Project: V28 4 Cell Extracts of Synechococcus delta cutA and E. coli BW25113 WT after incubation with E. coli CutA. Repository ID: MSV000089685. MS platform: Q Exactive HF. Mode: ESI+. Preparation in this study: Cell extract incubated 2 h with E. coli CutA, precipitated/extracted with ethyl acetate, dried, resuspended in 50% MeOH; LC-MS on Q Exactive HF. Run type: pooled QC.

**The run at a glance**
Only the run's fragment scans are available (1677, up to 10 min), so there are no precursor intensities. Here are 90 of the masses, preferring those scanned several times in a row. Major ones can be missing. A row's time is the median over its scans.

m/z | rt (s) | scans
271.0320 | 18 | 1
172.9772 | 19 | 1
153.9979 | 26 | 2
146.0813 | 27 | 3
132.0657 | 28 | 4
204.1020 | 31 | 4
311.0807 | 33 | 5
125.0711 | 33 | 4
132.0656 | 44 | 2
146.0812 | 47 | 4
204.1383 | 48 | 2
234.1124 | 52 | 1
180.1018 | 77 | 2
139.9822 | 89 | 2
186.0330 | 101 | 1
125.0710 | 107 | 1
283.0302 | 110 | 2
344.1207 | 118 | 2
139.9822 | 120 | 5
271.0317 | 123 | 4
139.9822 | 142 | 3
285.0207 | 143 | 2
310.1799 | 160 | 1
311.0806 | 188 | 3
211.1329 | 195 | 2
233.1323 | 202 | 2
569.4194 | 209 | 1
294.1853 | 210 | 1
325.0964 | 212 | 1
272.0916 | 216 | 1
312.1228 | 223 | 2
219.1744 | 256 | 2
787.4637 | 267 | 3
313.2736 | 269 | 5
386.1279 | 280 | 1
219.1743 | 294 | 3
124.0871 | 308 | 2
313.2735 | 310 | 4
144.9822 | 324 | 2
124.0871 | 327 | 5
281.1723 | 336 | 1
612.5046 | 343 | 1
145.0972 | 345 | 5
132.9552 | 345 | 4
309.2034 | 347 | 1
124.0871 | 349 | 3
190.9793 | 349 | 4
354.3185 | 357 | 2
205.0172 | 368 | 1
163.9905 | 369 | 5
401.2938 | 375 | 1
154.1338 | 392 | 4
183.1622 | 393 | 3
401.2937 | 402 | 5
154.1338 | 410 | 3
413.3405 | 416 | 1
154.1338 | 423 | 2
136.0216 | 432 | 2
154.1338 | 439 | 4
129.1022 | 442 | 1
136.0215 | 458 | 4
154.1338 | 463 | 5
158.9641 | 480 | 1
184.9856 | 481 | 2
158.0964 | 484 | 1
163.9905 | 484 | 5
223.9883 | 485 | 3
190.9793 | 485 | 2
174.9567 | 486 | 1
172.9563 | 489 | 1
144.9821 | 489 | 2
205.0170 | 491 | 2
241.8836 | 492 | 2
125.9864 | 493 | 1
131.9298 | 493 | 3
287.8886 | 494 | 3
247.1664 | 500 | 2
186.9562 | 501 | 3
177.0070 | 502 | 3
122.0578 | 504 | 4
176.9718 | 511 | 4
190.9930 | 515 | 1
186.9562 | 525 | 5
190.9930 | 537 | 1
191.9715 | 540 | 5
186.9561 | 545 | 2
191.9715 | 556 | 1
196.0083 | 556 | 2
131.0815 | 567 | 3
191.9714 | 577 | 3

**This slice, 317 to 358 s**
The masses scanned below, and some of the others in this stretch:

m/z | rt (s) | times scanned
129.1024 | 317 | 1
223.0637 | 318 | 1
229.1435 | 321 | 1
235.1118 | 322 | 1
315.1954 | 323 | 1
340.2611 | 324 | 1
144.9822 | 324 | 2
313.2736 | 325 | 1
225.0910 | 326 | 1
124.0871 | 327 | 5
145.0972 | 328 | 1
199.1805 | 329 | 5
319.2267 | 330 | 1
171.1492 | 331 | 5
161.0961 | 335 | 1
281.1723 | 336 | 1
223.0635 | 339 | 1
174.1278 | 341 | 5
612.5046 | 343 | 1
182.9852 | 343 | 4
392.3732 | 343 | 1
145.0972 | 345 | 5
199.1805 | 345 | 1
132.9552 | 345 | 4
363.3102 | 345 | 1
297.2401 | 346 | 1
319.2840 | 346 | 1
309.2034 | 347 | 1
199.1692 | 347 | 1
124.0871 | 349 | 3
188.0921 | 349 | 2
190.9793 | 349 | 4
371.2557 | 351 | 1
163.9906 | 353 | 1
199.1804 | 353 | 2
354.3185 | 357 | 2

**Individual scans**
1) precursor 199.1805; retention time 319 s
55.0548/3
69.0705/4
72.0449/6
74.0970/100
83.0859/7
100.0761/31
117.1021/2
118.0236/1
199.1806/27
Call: C11H23N2O+; most likely C11H22N2O as [M+H]+. No structure assigned.
Peak formulas, by exact mass: m/z 72.0449 C3H6NO+; m/z 74.0970 C4H12N+; m/z 83.0859 C6H11+; m/z 100.0761 C5H10NO+; m/z 199.1806 C11H23N2O+ (precursor)
Chance of each structure for C11H22N2O [M+H]+: 3-cyclohexyl-1,1-diethylurea, CCN(CC)C(=O)NC1CCCCC1, p=0.20; something else, p=0.80

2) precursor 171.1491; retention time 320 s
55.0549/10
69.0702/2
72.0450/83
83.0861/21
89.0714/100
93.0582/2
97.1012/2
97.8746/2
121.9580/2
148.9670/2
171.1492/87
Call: C9H19N2O+; most likely C9H18N2O as [M+H]+. No structure assigned.
Peak formulas, by exact mass: m/z 55.0549 C4H7+; m/z 72.0450 C3H6NO+; m/z 83.0861 C6H11+; m/z 89.0714 C3H9N2O+; m/z 171.1492 C9H19N2O+ (precursor)
Chance of each structure for C9H18N2O [M+H]+: 3-Cyclohexyl-1,1-dimethylurea, CN(C)C(=O)NC1CCCCC1, p=0.28; something else, p=0.72

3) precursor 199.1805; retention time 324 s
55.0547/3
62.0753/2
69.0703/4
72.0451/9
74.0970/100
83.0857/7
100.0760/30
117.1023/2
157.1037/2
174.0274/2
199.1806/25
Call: C11H23N2O+; most likely C11H22N2O as [M+H]+. No structure assigned.
Peak formulas, by exact mass: m/z 72.0451 C3H6NO+; m/z 74.0970 C4H12N+; m/z 83.0857 C6H11+; m/z 100.0760 C5H10NO+; m/z 199.1806 C11H23N2O+ (precursor)
Chance of each structure for C11H22N2O [M+H]+: 3-cyclohexyl-1,1-diethylurea, CCN(CC)C(=O)NC1CCCCC1, p=0.20; something else, p=0.80

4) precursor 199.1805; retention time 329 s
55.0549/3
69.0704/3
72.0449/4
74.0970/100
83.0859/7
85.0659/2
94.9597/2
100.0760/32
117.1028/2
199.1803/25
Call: C11H23N2O+; most likely C11H22N2O as [M+H]+. No structure assigned. Likely class: Organic carbonic acids and derivatives.
Peak formulas, by exact mass: m/z 74.0970 C4H12N+; m/z 83.0859 C6H11+; m/z 100.0760 C5H10NO+; m/z 199.1803 C11H23N2O+ (precursor)
Chance of each structure for C11H22N2O [M+H]+: 3-cyclohexyl-1,1-diethylurea, CCN(CC)C(=O)NC1CCCCC1, p=0.20; something else, p=0.80

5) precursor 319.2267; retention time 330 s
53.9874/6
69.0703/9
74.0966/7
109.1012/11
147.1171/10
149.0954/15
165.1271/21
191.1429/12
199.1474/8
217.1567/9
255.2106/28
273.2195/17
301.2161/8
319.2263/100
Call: C20H31O3+; most likely C20H30O3 as [M+H]+. No structure assigned. Likely class: Prenol lipids.
Peak formulas, by exact mass: m/z 69.0703 C5H9+; m/z 109.1012 C8H13+; m/z 147.1171 C11H15+; m/z 149.0954 C10H13O+; m/z 165.1271 C11H17O+; m/z 191.1429 C13H19O+; m/z 199.1474 C15H19+; m/z 255.2106 C19H27+; m/z 301.2161 C20H29O2+; m/z 319.2263 C20H31O3+ (precursor)
Chance of each structure for C20H30O3 [M+H]+: Isosteviol, CC12CCC3C(CCC4C(C)(C(=O)O)CCCC34C)(CC1=O)C2, p=0.35; Steviol, C=C1CC23CCC4C(C)(C(=O)O)CCCC4(C)C2CCC1(O)C3, p=0.18; C=CC1(C)CCC2C(=C(O)CC3C(C)(C(=O)O)CCCC23C)C1, p=0.09; 7alpha-Hydroxykaur-16-en-19-oic acid, C=C1CC23CC1CCC2C1(C)CCCC(C)(C(=O)O)C1CC3O, p=0.04; CC(C)C1=CC2=C(O)CC3C(C)(C(=O)O)CCCC3(C)C2CC1, p=0.04; something else, p=0.30

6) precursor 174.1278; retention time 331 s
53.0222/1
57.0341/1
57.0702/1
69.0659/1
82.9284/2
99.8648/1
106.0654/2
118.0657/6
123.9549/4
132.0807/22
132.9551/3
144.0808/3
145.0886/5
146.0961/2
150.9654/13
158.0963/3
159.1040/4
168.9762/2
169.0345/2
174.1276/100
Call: C12H16N+; most likely C12H15N as [M+H]+. No structure assigned.
Peak formulas, by exact mass: m/z 57.0702 C4H9+; m/z 106.0654 C7H8N+; m/z 118.0657 C8H8N+; m/z 132.0807 C9H10N+; m/z 144.0808 C10H10N+; m/z 145.0886 C10H11N+•; m/z 146.0961 C10H12N+; m/z 158.0963 C11H12N+; m/z 159.1040 C11H13N+•; m/z 174.1276 C12H16N+ (precursor)
Chance of each structure for C12H15N [M+H]+: 2,2,4-Trimethyl-1,2-dihydroquinoline, CC1=CC(C)(C)Nc2ccccc21, p=0.33; 2,3,3a,4,5,6-hexahydro-1H-benzo[de]quinoline, c1cc2c3c(c1)NCCC3CCC2, p=0.03; something else, p=0.64

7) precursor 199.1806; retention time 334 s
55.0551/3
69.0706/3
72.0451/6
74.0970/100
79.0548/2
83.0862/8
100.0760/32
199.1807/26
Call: C11H23N2O+; most likely C11H22N2O as [M+H]+. No structure assigned. Likely class: Organic carbonic acids and derivatives.
Peak formulas, by exact mass: m/z 72.0451 C3H6NO+; m/z 74.0970 C4H12N+; m/z 83.0862 C6H11+; m/z 100.0760 C5H10NO+; m/z 199.1807 C11H23N2O+ (precursor)
Chance of each structure for C11H22N2O [M+H]+: 3-cyclohexyl-1,1-diethylurea, CCN(CC)C(=O)NC1CCCCC1, p=0.20; something else, p=0.80

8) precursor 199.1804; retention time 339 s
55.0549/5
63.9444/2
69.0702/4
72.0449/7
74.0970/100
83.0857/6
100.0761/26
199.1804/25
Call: C11H23N2O+; most likely C11H22N2O as [M+H]+. No structure assigned.
Peak formulas, by exact mass: m/z 55.0549 C4H7+; m/z 72.0449 C3H6NO+; m/z 74.0970 C4H12N+; m/z 83.0857 C6H11+; m/z 100.0761 C5H10NO+; m/z 199.1804 C11H23N2O+ (precursor)
Chance of each structure for C11H22N2O [M+H]+: 3-cyclohexyl-1,1-diethylurea, CCN(CC)C(=O)NC1CCCCC1, p=0.20; something else, p=0.80

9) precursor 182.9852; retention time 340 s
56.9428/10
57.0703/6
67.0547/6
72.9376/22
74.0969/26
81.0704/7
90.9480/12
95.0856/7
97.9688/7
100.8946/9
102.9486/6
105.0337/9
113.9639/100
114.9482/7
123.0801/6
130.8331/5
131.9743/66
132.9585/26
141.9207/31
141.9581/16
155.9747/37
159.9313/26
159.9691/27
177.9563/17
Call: Likely inorganic or metal-containing ion.

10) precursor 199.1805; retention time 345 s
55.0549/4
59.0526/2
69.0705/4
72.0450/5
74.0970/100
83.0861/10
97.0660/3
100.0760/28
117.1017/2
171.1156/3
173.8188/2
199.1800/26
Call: C11H23N2O+; most likely C11H22N2O as [M+H]+. No structure assigned. Likely class: Organic carbonic acids and derivatives.
Peak formulas, by exact mass: m/z 69.0705 C5H9+; m/z 72.0450 C3H6NO+; m/z 74.0970 C4H12N+; m/z 83.0861 C6H11+; m/z 100.0760 C5H10NO+; m/z 199.1800 C11H23N2O+ (precursor)
Chance of each structure for C11H22N2O [M+H]+: 3-cyclohexyl-1,1-diethylurea, CCN(CC)C(=O)NC1CCCCC1, p=0.20; something else, p=0.80

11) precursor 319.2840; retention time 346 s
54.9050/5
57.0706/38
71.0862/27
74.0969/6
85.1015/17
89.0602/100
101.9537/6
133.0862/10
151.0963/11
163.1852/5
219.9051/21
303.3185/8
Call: [M+H]+ of Triethylene Glycol Monododecyl Ether (C18H38O4); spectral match. CCCCCCCCCCCCOCCOCCOCCO Branching and double-bond position are not determined by this spectrum.
Peak formulas, by exact mass: m/z 57.0706 C4H9+; m/z 71.0862 C5H11+; m/z 85.1015 C6H13+; m/z 151.0963 C6H15O4+

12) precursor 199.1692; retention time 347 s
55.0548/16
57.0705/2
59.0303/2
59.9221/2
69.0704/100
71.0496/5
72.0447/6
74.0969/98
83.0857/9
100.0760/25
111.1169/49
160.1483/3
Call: C12H23O2+; most likely C12H22O2 as [M+H]+. No structure assigned.
Peak formulas, by exact mass: m/z 55.0548 C4H7+; m/z 69.0704 C5H9+; m/z 71.0496 C4H7O+; m/z 83.0857 C6H11+; m/z 111.1169 C8H15+

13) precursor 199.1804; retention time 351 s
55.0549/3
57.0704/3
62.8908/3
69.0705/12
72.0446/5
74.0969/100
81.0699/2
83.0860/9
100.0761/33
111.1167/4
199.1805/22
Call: C11H23N2O+; most likely C11H22N2O as [M+H]+. No structure assigned.
Peak formulas, by exact mass: m/z 69.0705 C5H9+; m/z 72.0446 C3H6NO+; m/z 74.0969 C4H12N+; m/z 83.0860 C6H11+; m/z 100.0761 C5H10NO+; m/z 111.1167 C8H15+; m/z 199.1805 C11H23N2O+ (precursor)
Chance of each structure for C11H22N2O [M+H]+: 3-cyclohexyl-1,1-diethylurea, CCN(CC)C(=O)NC1CCCCC1, p=0.20; something else, p=0.80

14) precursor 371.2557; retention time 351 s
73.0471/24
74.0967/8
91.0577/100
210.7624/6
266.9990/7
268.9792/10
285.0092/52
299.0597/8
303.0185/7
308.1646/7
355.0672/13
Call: Likely siloxane background ion.

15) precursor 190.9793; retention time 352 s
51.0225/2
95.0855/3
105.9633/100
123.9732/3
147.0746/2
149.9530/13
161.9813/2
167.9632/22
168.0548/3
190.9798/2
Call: Likely inorganic or metal-containing ion.

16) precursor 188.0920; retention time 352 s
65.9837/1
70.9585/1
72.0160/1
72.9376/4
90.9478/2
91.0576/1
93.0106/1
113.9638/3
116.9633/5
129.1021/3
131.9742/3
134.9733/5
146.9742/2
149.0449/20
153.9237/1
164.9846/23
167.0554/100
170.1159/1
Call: Likely siloxane background ion.

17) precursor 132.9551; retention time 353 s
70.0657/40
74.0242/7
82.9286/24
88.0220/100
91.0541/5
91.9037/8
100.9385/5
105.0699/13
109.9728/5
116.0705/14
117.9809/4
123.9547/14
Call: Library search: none. No formula scored well.

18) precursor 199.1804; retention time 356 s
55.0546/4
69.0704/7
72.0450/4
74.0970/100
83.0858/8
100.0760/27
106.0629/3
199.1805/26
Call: C11H23N2O+; most likely C11H22N2O as [M+H]+. No structure assigned. Likely class: Organic carbonic acids and derivatives.
Peak formulas, by exact mass: m/z 55.0546 C4H7+; m/z 69.0704 C5H9+; m/z 72.0450 C3H6NO+; m/z 74.0970 C4H12N+; m/z 83.0858 C6H11+; m/z 100.0760 C5H10NO+; m/z 199.1805 C11H23N2O+ (precursor)
Chance of each structure for C11H22N2O [M+H]+: 3-cyclohexyl-1,1-diethylurea, CCN(CC)C(=O)NC1CCCCC1, p=0.20; something else, p=0.80

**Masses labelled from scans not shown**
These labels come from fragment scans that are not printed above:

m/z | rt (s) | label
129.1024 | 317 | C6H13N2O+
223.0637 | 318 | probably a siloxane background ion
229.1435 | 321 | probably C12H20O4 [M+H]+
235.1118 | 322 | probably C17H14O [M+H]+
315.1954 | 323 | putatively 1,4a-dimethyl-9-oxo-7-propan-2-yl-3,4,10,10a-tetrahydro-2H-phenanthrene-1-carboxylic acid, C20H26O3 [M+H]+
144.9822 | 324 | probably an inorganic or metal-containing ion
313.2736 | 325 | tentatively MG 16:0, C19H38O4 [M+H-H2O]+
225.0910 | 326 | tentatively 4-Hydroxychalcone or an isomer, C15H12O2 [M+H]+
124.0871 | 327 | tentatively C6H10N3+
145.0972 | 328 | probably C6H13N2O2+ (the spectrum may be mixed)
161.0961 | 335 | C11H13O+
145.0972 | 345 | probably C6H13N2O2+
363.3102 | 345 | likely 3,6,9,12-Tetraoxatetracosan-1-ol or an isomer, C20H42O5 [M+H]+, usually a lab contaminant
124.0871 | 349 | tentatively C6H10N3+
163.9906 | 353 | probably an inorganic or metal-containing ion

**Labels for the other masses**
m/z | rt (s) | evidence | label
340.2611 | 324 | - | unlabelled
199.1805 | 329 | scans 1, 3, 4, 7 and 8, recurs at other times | probably C11H22N2O [M+H]+ (perhaps background, or a peak's tail)
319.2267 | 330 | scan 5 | probably C20H30O3 [M+H]+
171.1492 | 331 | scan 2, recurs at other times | probably C9H18N2O [M+H]+ (perhaps background, or a peak's tail)
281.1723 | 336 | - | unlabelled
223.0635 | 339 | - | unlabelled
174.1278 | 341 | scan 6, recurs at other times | probably C12H15N [M+H]+ (perhaps background, or a peak's tail)
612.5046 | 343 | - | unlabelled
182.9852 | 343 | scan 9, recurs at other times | probably an inorganic or metal-containing ion (perhaps background, or a peak's tail)
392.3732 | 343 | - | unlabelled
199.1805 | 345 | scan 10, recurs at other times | probably C11H22N2O [M+H]+ (perhaps background, or a peak's tail)
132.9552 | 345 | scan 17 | unlabelled
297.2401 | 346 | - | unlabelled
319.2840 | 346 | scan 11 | putatively Triethylene Glycol Monododecyl Ether or an isomer, C18H38O4 [M+H]+, usually a lab contaminant
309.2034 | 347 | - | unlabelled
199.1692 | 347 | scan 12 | probably C12H22O2 [M+H]+
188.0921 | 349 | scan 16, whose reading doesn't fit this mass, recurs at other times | unlabelled (perhaps background, or a peak's tail)
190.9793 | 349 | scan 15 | probably an inorganic or metal-containing ion
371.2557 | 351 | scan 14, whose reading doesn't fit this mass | unlabelled
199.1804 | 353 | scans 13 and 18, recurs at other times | probably C11H22N2O [M+H]+ (perhaps background, or a peak's tail)
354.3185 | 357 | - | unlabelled